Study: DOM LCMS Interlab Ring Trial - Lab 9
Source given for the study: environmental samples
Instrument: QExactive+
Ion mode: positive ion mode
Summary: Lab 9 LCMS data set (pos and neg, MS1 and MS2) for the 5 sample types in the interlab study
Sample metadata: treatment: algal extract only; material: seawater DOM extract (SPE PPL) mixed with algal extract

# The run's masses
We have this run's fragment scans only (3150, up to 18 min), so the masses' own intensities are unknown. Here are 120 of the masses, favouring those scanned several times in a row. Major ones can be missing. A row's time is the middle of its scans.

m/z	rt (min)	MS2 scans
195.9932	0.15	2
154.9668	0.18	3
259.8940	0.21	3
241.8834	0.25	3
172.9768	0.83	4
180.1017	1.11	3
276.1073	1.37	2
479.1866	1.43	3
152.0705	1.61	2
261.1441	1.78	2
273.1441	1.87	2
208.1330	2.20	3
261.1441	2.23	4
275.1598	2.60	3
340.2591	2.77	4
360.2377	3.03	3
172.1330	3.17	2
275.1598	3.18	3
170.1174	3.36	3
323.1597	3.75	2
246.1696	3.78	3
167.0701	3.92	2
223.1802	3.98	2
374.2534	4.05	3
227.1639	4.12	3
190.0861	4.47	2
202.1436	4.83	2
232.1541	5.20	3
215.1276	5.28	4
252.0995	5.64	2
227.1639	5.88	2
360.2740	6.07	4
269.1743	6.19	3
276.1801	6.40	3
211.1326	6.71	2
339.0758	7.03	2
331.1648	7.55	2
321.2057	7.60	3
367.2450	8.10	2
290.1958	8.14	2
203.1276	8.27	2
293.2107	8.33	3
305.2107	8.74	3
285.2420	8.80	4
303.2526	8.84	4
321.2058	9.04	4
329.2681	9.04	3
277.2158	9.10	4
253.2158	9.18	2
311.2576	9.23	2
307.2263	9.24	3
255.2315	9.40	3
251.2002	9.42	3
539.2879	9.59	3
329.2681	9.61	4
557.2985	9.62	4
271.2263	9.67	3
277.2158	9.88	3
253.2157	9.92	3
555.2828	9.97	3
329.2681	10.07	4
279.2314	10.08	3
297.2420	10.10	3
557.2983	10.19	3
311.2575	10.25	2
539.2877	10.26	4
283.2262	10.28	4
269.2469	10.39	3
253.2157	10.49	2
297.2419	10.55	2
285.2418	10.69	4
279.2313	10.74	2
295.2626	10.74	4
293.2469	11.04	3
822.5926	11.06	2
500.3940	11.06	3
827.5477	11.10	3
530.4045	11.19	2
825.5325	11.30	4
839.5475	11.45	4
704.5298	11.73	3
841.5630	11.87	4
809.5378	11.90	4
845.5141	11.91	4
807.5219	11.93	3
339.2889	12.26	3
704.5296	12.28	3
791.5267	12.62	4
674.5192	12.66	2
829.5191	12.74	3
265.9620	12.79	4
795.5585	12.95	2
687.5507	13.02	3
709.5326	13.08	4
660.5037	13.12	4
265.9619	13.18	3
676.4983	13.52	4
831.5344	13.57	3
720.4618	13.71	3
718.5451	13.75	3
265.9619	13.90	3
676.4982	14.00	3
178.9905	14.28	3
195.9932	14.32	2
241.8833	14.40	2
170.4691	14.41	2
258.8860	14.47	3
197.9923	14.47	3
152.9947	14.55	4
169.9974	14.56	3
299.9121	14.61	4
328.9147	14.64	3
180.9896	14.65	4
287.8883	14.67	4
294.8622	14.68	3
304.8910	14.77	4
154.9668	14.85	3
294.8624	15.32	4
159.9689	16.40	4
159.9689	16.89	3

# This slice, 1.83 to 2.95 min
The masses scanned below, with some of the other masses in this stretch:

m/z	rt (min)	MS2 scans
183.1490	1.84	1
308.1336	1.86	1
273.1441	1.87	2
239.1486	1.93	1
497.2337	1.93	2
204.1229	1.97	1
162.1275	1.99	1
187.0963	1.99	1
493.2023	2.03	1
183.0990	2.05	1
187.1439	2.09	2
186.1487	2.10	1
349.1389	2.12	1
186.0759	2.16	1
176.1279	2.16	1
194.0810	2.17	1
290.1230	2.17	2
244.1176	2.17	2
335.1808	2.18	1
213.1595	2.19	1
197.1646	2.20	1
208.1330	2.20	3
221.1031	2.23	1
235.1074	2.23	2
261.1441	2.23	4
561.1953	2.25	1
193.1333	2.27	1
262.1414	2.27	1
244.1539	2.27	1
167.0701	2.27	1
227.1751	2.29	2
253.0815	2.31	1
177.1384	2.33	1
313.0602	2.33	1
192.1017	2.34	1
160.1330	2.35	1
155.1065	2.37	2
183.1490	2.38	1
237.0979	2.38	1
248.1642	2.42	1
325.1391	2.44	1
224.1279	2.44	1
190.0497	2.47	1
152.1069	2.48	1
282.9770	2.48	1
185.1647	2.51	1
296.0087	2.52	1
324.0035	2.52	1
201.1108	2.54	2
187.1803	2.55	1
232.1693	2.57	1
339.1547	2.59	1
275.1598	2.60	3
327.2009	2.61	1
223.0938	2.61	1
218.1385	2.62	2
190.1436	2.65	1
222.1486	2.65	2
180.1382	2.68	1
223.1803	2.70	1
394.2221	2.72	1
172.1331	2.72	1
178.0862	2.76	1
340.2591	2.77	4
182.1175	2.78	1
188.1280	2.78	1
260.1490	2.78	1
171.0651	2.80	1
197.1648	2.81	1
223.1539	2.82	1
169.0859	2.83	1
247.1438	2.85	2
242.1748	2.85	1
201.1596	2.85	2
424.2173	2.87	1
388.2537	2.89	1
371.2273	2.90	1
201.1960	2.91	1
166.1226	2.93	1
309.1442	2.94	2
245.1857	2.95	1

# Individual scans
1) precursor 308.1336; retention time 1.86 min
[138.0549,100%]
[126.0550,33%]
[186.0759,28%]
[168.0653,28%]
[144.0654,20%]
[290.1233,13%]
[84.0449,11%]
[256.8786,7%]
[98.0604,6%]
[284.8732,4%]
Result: C12H22NO8+; most likely C12H21NO8 as [M+H]+. No structure assigned. Class: Organooxygen compounds.
Peak formulas, by exact mass: 290.1233 C12H20NO7+ loss of H2O; 186.0759 C8H12NO4+; 168.0653 C8H10NO3+; 144.0654 C6H10NO3+; 138.0549 C7H8NO2+; 126.0550 C6H8NO2+; 98.0604 C5H8NO+; 84.0449 C4H6NO+
Chance of each structure for C12H21NO8 [M+H]+: COC1OC(CO)C(O)C(OC(C)C(=O)O)C1NC(C)=O, p=47%; not listed, p=53%

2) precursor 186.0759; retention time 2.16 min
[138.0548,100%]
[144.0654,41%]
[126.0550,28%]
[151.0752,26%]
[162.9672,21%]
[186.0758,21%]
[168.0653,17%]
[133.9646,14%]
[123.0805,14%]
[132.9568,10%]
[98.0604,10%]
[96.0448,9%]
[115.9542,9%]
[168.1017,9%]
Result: C8H12NO4+; most likely C8H15NO6 as [M+H-2H2O]+. No structure assigned.
Peak formulas, by exact mass: 186.0758 precursor; 168.0653 C8H10NO3+ loss of H2O; 144.0654 C6H10NO3+ loss of C2H2O; 138.0548 C7H8NO2+ loss of CH4O2; 126.0550 C6H8NO2+ loss of C2H4O2; 98.0604 C5H8NO+ loss of C3H4O3; 96.0448 C5H6NO+ loss of C3H6O3

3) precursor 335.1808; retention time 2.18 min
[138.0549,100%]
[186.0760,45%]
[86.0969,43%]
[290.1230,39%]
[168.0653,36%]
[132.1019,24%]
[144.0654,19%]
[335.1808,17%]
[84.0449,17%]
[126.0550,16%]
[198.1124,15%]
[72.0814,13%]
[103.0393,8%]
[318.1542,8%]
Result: Ion formula probably C14H27N2O7+. Class: Organooxygen compounds.
Peak formulas, by exact mass: 335.1808 precursor; 290.1230 C12H20NO7+ loss of C2H7N; 198.1124 C10H16NO3+; 186.0760 C8H12NO4+; 168.0653 C8H10NO3+; 144.0654 C6H10NO3+; 138.0549 C7H8NO2+; 132.1019 C6H14NO2+; 126.0550 C6H8NO2+; 103.0393 C4H7O3+; 86.0969 C5H12N+; 84.0449 C4H6NO+; 72.0814 C4H10N+

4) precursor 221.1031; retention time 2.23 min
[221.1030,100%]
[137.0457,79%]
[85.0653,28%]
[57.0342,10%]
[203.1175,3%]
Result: C10H13N4O2+; most likely C10H12N4O2 as [M+H]+. No structure assigned. Class: Imidazopyrimidines.
Peak formulas, by exact mass: 221.1030 precursor; 137.0457 C5H5N4O+ loss of C5H8O; 85.0653 C5H9O+; 57.0342 C3H5O+
Chance of each structure for C10H12N4O2 [M+H]+: CCC(=O)CCn1cnc2c(=O)[nH]cnc21 (in silico), p=14%; not listed, p=86%

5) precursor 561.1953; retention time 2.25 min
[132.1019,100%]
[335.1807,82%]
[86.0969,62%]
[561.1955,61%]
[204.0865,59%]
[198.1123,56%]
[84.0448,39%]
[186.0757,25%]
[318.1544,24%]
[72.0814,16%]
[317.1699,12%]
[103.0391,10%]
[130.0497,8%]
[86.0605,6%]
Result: Ion formula probably C20H37N2O14S+.
Peak formulas, by exact mass: 561.1955 precursor; 318.1544 C14H24NO7+; 204.0865 C8H14NO5+; 198.1123 C10H16NO3+; 186.0757 C8H12NO4+; 132.1019 C6H14NO2+; 130.0497 C5H8NO3+; 103.0391 C4H7O3+; 86.0969 C5H12N+; 86.0605 C4H8NO+; 84.0448 C4H6NO+; 72.0814 C4H10N+

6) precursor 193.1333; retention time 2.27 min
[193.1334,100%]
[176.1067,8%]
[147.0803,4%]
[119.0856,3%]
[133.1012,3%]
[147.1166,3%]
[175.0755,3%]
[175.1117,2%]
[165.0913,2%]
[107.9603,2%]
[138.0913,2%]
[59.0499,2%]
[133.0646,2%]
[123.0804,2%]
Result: C11H17N2O+; most likely C11H16N2O as [M+H]+. No structure assigned.
Peak formulas, by exact mass: 193.1334 precursor; 176.1067 C11H14NO+ loss of NH3; 147.0803 C10H11O+ loss of CH6N2; 138.0913 C8H12NO+ loss of C3H5N; 133.1012 C10H13+ loss of CH4N2O; 133.0646 C9H9O+ loss of C2H8N2; 123.0804 C8H11O+ loss of C3H6N2; 119.0856 C9H11+ loss of C2H6N2O; 59.0499 C3H7O+
Chance of each structure for C11H16N2O [M+H]+: tocainide, Cc1cccc(C)c1NC(=O)C(C)N, p=46%; not listed, p=54%

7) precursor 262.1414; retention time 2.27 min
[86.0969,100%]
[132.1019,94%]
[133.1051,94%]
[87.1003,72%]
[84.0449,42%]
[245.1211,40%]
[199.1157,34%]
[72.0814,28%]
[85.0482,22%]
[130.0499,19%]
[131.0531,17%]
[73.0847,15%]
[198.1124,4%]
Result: Small ions: 132.1019 C6H14NO2+, 130.0499 C5H8NO3+, 86.0969 C5H12N+, 84.0449 C4H6NO+.

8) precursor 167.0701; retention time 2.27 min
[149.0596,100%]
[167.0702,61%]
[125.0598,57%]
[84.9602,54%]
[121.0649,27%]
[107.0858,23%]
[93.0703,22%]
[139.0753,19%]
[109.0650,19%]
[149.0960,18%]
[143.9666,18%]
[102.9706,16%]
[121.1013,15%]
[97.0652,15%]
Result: C9H11O3+; most likely C9H10O3 as [M+H]+. No structure assigned.
Peak formulas, by exact mass: 167.0702 precursor; 149.0596 C9H9O2+ loss of H2O; 139.0753 C8H11O2+ loss of CO; 125.0598 C7H9O2+ loss of C2H2O; 121.0649 C8H9O+ loss of CH2O2; 109.0650 C7H9O+ loss of C2H2O2; 97.0652 C6H9O+ loss of C3H2O2; 93.0703 C7H9+ loss of C2H2O3

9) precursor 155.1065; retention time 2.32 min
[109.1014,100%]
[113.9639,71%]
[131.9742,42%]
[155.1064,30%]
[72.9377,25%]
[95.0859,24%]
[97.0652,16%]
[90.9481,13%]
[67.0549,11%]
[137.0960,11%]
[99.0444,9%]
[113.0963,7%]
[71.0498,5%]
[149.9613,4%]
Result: C9H15O2+; most likely C9H14O2 as [M+H]+. No structure assigned.
Peak formulas, by exact mass: 155.1064 precursor; 137.0960 C9H13O+ loss of H2O; 113.0963 C7H13O+ loss of C2H2O; 109.1014 C8H13+ loss of CH2O2; 99.0444 C5H7O2+ loss of C4H8; 97.0652 C6H9O+ loss of C3H6O; 95.0859 C7H11+ loss of C2H4O2; 71.0498 C4H7O+ loss of C5H8O; 67.0549 C5H7+ loss of C4H8O2
Chance of each structure for C9H14O2 [M+H]+: 4-Oxo-2-nonenal, CCCCCC(=O)C=CC=O, p=6%; 5-pentyl-3H-furan-2-one, CCCCCC1=CCC(=O)O1, p=6%; 2-propan-2-ylcyclohexane-1,4-dione, CC(C)C1CC(=O)CCC1=O, p=3%; not listed, p=85%

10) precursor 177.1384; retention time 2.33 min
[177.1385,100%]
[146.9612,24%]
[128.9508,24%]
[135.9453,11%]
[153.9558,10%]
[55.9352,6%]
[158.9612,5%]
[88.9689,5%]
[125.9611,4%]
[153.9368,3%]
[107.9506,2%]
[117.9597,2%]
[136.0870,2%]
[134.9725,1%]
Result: Unknown.

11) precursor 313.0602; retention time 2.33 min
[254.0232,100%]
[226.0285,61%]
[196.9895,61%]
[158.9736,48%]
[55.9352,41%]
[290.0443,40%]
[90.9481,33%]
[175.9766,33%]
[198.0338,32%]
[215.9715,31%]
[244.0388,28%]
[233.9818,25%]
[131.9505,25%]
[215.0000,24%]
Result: Likely iron adduct ion: FeC12H19NO5+.

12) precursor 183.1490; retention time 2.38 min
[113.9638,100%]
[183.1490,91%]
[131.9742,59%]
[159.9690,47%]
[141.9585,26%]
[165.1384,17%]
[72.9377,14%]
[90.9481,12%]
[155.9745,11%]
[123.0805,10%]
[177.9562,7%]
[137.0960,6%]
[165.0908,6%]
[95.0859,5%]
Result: Ion formula probably C10H19N2O+. Some main peaks are unassigned, so the spectrum may be mixed.

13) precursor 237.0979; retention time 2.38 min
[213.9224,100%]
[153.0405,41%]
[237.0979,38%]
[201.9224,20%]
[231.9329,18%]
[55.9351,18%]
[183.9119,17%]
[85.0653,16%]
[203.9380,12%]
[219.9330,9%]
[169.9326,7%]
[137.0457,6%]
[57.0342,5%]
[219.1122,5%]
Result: Small ions: 137.0457 C5H5N4O+, 85.0653 C5H9O+.

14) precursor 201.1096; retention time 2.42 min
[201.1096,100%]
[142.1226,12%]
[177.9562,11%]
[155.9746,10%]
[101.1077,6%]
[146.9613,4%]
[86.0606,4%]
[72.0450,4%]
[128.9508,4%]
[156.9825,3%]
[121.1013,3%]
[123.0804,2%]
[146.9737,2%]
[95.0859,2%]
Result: Ion formula C8H18NaO4+; adduct and structure open. Another ion of the same compound would help confirm this.

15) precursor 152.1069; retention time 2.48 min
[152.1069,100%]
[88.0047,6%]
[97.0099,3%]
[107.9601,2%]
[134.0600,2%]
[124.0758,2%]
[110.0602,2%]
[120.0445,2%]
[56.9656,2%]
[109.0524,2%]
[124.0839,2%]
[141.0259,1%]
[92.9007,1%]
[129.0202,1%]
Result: Ion formula probably C9H14NO+. This spectrum alone may not be enough to confirm it.

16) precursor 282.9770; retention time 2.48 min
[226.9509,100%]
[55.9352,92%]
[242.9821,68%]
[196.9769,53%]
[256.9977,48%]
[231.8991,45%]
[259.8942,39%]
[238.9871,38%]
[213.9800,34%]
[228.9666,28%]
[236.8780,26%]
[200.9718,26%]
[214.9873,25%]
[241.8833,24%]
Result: Reads as inorganic or metal-containing ion.

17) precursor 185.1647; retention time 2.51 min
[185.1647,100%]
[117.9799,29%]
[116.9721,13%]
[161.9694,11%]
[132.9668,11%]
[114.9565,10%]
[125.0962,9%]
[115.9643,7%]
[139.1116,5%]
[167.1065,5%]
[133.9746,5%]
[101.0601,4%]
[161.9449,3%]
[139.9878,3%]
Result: Small ions: 139.1116 C9H15O+, 125.0962 C8H13O+.

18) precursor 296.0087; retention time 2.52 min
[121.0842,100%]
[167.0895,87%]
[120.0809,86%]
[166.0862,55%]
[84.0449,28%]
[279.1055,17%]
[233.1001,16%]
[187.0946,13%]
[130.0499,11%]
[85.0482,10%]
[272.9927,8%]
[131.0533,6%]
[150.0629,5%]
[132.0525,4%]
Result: Small ions: 130.0499 C5H8NO3+, 84.0449 C4H6NO+.

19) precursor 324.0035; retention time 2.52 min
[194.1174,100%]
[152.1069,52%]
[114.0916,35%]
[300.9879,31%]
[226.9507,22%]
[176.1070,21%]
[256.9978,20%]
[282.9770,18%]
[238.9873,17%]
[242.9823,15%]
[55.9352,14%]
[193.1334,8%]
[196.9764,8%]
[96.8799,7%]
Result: Small ions: 114.0916 C6H12NO+.

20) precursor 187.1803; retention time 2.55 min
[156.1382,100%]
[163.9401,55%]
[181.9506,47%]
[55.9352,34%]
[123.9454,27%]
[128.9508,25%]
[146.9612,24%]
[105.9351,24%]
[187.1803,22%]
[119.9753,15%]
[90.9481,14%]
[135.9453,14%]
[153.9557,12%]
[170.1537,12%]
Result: C10H23N2O+; most likely C10H22N2O as [M+H]+. No structure assigned. Some main peaks are unassigned, so the spectrum may be mixed.

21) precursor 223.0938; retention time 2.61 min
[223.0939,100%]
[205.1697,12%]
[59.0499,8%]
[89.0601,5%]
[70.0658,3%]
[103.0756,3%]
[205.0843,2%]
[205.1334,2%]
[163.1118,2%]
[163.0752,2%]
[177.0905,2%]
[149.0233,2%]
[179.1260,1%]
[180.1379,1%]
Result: Mass differences fit H2O to 205.0843. Small ions: 149.0233 C8H5O3+, 103.0756 C5H11O2+, 89.0601 C4H9O2+.

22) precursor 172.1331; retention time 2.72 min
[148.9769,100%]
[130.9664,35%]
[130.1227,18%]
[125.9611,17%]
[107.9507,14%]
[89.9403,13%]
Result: Ion formula C9H18NO2+; adduct and structure open. Another ion of the same compound would help confirm this. Some main peaks are unassigned, so the spectrum may be mixed.

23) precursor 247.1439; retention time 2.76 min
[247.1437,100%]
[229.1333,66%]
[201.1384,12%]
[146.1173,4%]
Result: Ion formula C14H19N2O2+; adduct and structure open.
Peak formulas, by exact mass: 247.1437 precursor; 229.1333 C14H17N2O+ loss of H2O; 201.1384 C13H17N2+ loss of CH2O2

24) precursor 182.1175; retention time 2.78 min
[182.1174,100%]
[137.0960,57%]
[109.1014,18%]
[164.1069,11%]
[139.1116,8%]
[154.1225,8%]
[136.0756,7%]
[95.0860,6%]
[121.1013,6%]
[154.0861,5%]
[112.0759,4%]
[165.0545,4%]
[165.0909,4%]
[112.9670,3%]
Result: Ion formula C10H16NO2+; adduct and structure open.
Peak formulas, by exact mass: 182.1174 precursor; 165.0909 C10H13O2+ loss of NH3; 164.1069 C10H14NO+ loss of H2O; 154.1225 C9H16NO+ loss of CO; 154.0861 C8H12NO2+ loss of C2H4; 139.1116 C9H15O+ loss of HNCO; 137.0960 C9H13O+ loss of CH3NO; 136.0756 C8H10NO+ loss of C2H6O; 121.1013 C9H13+ loss of CH3NO2; 112.0759 C6H10NO+ loss of C4H6O; 109.1014 C8H13+ loss of C2H3NO2; 95.0860 C7H11+ loss of C3H5NO2

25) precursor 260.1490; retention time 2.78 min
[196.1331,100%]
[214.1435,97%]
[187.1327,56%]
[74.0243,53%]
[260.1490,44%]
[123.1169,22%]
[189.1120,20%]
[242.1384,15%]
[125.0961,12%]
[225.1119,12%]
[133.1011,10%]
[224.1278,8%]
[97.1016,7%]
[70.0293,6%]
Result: C12H22NO5+; most likely C12H21NO5 as [M+H]+. No structure assigned.
Peak formulas, by exact mass: 260.1490 precursor; 242.1384 C12H20NO4+ loss of H2O; 225.1119 C12H17O4+ loss of H2O + NH3; 224.1278 C12H18NO3+ loss of 2 H2O; 214.1435 C11H20NO3+ loss of CH2O2; 196.1331 C11H18NO2+ loss of CH2O2 + H2O; 189.1120 C9H17O4+ loss of C3H5NO; 187.1327 C10H19O3+ loss of C2H3NO2; 133.1011 C10H13+; 125.0961 C8H13O+; 123.1169 C9H15+; 97.1016 C7H13+; 74.0243 C2H4NO2+; 70.0293 C3H4NO+

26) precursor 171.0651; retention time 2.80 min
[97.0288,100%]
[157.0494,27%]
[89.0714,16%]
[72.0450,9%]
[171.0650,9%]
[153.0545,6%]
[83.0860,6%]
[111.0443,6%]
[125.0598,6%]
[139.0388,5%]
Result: Ion formula C8H11O4+; adduct and structure open.
Peak formulas, by exact mass: 171.0650 precursor; 157.0494 C7H9O4+ loss of CH2; 153.0545 C8H9O3+ loss of H2O; 139.0388 C7H7O3+ loss of CH4O; 125.0598 C7H9O2+ loss of CH2O2; 111.0443 C6H7O2+ loss of C2H4O2; 97.0288 C5H5O2+ loss of C3H6O2; 83.0860 C6H11+ loss of C2O4

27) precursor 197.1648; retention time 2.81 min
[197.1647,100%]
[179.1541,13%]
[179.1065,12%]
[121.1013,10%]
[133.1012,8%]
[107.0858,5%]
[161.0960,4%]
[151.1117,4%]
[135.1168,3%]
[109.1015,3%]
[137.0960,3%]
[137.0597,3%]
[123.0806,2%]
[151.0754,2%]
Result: Ion formula probably C11H21N2O+.
Peak formulas, by exact mass: 197.1647 precursor; 179.1541 C11H19N2+ loss of H2O; 151.1117 C10H15O+ loss of CH6N2; 137.0960 C9H13O+ loss of C2H8N2; 135.1168 C10H15+ loss of CH6N2O; 133.1012 C10H13+; 123.0806 C8H11O+ loss of C3H10N2; 121.1013 C9H13+ loss of C2H8N2O; 109.1015 C8H13+ loss of C3H8N2O; 107.0858 C8H11+ loss of C3H10N2O

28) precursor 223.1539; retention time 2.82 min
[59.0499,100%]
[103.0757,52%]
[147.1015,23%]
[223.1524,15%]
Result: C10H23O5+; most likely C10H22O5 as [M+H]+. No structure assigned. Class: Organooxygen compounds.
Peak formulas, by exact mass: 223.1524 precursor; 147.1015 C7H15O3+ loss of C3H8O2; 103.0757 C5H11O2+; 59.0499 C3H7O+
Chance of each structure for C10H22O5 [M+H]+: Tetraglyme, COCCOCCOCCOCCOC, p=19%; 1-[2-[2-(2-methoxyethoxy)ethoxy]ethoxy]propan-2-ol, COCCOCCOCCOCC(C)O, p=8%; not listed, p=73%

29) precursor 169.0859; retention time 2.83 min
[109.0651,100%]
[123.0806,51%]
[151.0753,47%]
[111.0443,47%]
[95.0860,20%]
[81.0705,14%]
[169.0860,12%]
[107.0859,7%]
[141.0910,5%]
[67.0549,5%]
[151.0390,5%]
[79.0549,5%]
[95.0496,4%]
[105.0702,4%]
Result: Ion formula C9H13O3+; adduct and structure open.
Peak formulas, by exact mass: 169.0860 precursor; 151.0753 C9H11O2+ loss of H2O; 141.0910 C8H13O2+ loss of CO; 123.0806 C8H11O+ loss of CH2O2; 111.0443 C6H7O2+ loss of C3H6O; 109.0651 C7H9O+ loss of C2H4O2; 107.0859 C8H11+ loss of CH2O3; 105.0702 C8H9+ loss of CH2O2 + H2O; 95.0860 C7H11+ loss of C2H2O3; 95.0496 C6H7O+ loss of C3H6O2; 81.0705 C6H9+ loss of C3H4O3; 79.0549 C6H7+ loss of C3H6O3; 67.0549 C5H7+
Chance of each structure for C9H12O3 [M+H]+: 3-methyl-2-(3-oxobutyl)-2H-furan-5-one, CC(=O)CCC1OC(=O)C=C1C, p=13%; Epoxyoxophorone, CC1(C)CC(=O)C2OC2(C)C1=O, p=4%; 2-(3-oxobutyl)cyclopentane-1,3-dione, CC(=O)CCC1C(=O)CCC1=O, p=3%; CC(=O)CCC1=C(C)COC1=O (in silico), p=3%; not listed, p=77%

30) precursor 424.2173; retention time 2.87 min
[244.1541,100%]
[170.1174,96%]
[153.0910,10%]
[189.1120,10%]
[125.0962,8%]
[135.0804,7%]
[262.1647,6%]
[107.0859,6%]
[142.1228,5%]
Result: Ion formula C18H34NO10+; adduct and structure open.
Peak formulas, by exact mass: 262.1647 C12H24NO5+; 244.1541 C12H22NO4+; 189.1120 C9H17O4+; 170.1174 C9H16NO2+; 153.0910 C9H13O2+; 142.1228 C8H16NO+; 135.0804 C9H11O+; 125.0962 C8H13O+; 107.0859 C8H11+

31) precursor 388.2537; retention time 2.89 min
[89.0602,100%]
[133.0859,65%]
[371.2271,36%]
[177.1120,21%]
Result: C16H34O9, seen as [M+NH4]+; assigned to Octaethylene glycol, OCCOCCOCCOCCOCCOCCOCCOCCO. Class: Organooxygen compounds.
Peak formulas, by exact mass: 371.2271 C16H35O9+ loss of NH3; 177.1120 C8H17O4+ (*CCOCCOCCOCCO); 133.0859 C6H13O3+ (*CCOCCOCCO); 89.0602 C4H9O2+ (*CCOCCO)
Chance of each structure for C16H34O9 [M+NH4]+: Octaethylene glycol, OCCOCCOCCOCCOCCOCCOCCOCCO, p=92%; not listed, p=8%

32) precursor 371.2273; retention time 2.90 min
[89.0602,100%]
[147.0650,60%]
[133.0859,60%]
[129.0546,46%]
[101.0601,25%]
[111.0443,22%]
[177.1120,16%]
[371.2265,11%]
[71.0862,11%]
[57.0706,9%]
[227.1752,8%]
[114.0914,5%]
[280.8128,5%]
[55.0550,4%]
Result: Appears at about the same time as scan 31, and the two masses fit one molecule, C16H34O9, as [M+NH4]+ there and [M+H]+ here. Likely Octaethylene glycol, OCCOCCOCCOCCOCCOCCOCCOCCO (C16H34O9, [M+H]+).
Peak formulas, by exact mass: 371.2265 precursor; 177.1120 C8H17O4+ (*CCOCCOCCOCCO); 147.0650 C6H11O4+; 133.0859 C6H13O3+ (*CCOCCOCCO); 129.0546 C6H9O3+; 111.0443 C6H7O2+; 101.0601 C5H9O2+; 89.0602 C4H9O2+ (*CCOCCO); 71.0862 C5H11+; 57.0706 C4H9+; 55.0550 C4H7+
Chance of each structure for C16H34O9 [M+H]+: Octaethylene glycol, OCCOCCOCCOCCOCCOCCOCCOCCO, p=83%; not listed, p=17%

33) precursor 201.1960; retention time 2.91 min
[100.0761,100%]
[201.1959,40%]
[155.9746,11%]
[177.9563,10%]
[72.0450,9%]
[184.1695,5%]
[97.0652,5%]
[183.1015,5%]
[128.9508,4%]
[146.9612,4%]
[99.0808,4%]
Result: C11H25N2O+; most likely C11H24N2O as [M+H]+. No structure assigned.
Peak formulas, by exact mass: 201.1959 precursor; 184.1695 C11H22NO+ loss of NH3; 100.0761 C5H10NO+; 99.0808 C6H11O+; 97.0652 C6H9O+; 72.0450 C3H6NO+

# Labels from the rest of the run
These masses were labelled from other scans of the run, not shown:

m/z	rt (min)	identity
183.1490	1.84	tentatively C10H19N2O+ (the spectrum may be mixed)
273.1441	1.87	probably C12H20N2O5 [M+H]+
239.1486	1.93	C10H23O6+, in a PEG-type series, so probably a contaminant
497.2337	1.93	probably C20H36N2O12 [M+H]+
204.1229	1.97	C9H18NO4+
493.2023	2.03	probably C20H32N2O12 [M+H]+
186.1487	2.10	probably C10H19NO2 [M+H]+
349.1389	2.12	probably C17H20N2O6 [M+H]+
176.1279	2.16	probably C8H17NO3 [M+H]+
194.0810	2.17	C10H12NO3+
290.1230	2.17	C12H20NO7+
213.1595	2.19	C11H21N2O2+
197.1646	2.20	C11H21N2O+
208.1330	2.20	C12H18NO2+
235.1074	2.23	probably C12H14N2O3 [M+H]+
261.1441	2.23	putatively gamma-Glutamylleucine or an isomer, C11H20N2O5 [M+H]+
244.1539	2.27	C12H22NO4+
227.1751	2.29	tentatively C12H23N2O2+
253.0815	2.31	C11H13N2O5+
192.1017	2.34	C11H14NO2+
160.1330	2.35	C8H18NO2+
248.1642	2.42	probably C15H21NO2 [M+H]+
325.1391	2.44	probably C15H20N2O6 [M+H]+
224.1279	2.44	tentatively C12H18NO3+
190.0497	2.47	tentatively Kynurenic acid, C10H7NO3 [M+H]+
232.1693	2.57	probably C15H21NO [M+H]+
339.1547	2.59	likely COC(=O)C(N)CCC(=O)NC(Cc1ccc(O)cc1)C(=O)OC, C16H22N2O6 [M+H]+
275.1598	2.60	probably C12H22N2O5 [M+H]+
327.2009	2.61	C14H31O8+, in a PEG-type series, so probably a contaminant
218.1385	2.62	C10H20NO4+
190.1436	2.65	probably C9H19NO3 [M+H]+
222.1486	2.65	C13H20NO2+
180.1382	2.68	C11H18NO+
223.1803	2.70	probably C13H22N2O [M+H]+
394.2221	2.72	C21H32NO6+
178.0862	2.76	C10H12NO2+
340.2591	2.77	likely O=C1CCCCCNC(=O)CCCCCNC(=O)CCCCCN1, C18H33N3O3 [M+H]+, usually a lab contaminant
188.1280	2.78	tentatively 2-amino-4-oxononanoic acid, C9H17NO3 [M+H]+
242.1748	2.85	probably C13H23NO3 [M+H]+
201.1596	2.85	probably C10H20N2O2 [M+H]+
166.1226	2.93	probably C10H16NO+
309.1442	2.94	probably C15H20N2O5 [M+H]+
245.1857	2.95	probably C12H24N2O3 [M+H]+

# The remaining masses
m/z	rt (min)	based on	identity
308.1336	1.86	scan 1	probably C12H21NO8 [M+H]+
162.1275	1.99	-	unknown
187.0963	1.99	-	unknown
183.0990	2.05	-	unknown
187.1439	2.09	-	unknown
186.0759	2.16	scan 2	probably C8H15NO6 [M+H-2H2O]+
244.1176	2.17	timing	probably [M+H-NH3]+ of the molecule that gives 261.1441 (putatively gamma-Glutamylleucine or an isomer)
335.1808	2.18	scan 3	tentatively C14H27N2O7+
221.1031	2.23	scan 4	probably C10H12N4O2 [M+H]+
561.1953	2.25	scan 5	tentatively C20H37N2O14S+
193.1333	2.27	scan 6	probably C11H16N2O [M+H]+
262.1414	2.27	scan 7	unknown
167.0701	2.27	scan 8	probably C9H10O3 [M+H]+
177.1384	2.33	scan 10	unknown
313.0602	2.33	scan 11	probably an iron adduct ion
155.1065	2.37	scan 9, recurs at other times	probably C9H14O2 [M+H]+ (perhaps background, or a peak's tail)
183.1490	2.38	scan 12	tentatively C10H19N2O+ (the spectrum may be mixed)
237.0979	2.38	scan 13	unknown
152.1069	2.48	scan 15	tentatively C9H14NO+
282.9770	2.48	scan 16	probably an inorganic or metal-containing ion
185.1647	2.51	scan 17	unknown
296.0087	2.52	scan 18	unknown
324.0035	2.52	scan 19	unknown
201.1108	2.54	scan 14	probably C8H18NaO4+
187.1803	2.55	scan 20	probably C10H22N2O [M+H]+ (the spectrum may be mixed)
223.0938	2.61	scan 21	unknown
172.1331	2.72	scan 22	probably C9H18NO2+ (the spectrum may be mixed)
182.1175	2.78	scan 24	C10H16NO2+
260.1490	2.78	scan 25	probably C12H21NO5 [M+H]+
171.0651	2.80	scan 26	C8H11O4+
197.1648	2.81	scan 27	tentatively C11H21N2O+
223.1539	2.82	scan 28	probably C10H22O5 [M+H]+
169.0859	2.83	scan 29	C9H13O3+
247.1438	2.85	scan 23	C14H19N2O2+
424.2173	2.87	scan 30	C18H34NO10+
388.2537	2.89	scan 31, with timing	probably [M+NH4]+ of the molecule that gives 371.2273 (likely Octaethylene glycol), usually a lab contaminant
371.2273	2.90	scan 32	likely Octaethylene glycol, C16H34O9 [M+H]+, usually a lab contaminant
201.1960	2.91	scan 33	probably C11H24N2O [M+H]+

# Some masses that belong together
- At 2.23 min, 2 masses probably come from one molecule, putatively gamma-Glutamylleucine or an isomer (C11H20N2O5): 261.1441 [M+H]+ and 244.1176 [M+H-NH3]+.
- At 2.90 min, 2 masses probably come from one molecule, likely Octaethylene glycol (C16H34O9), usually a lab contaminant: 371.2273 [M+H]+ and 388.2537 [M+NH4]+.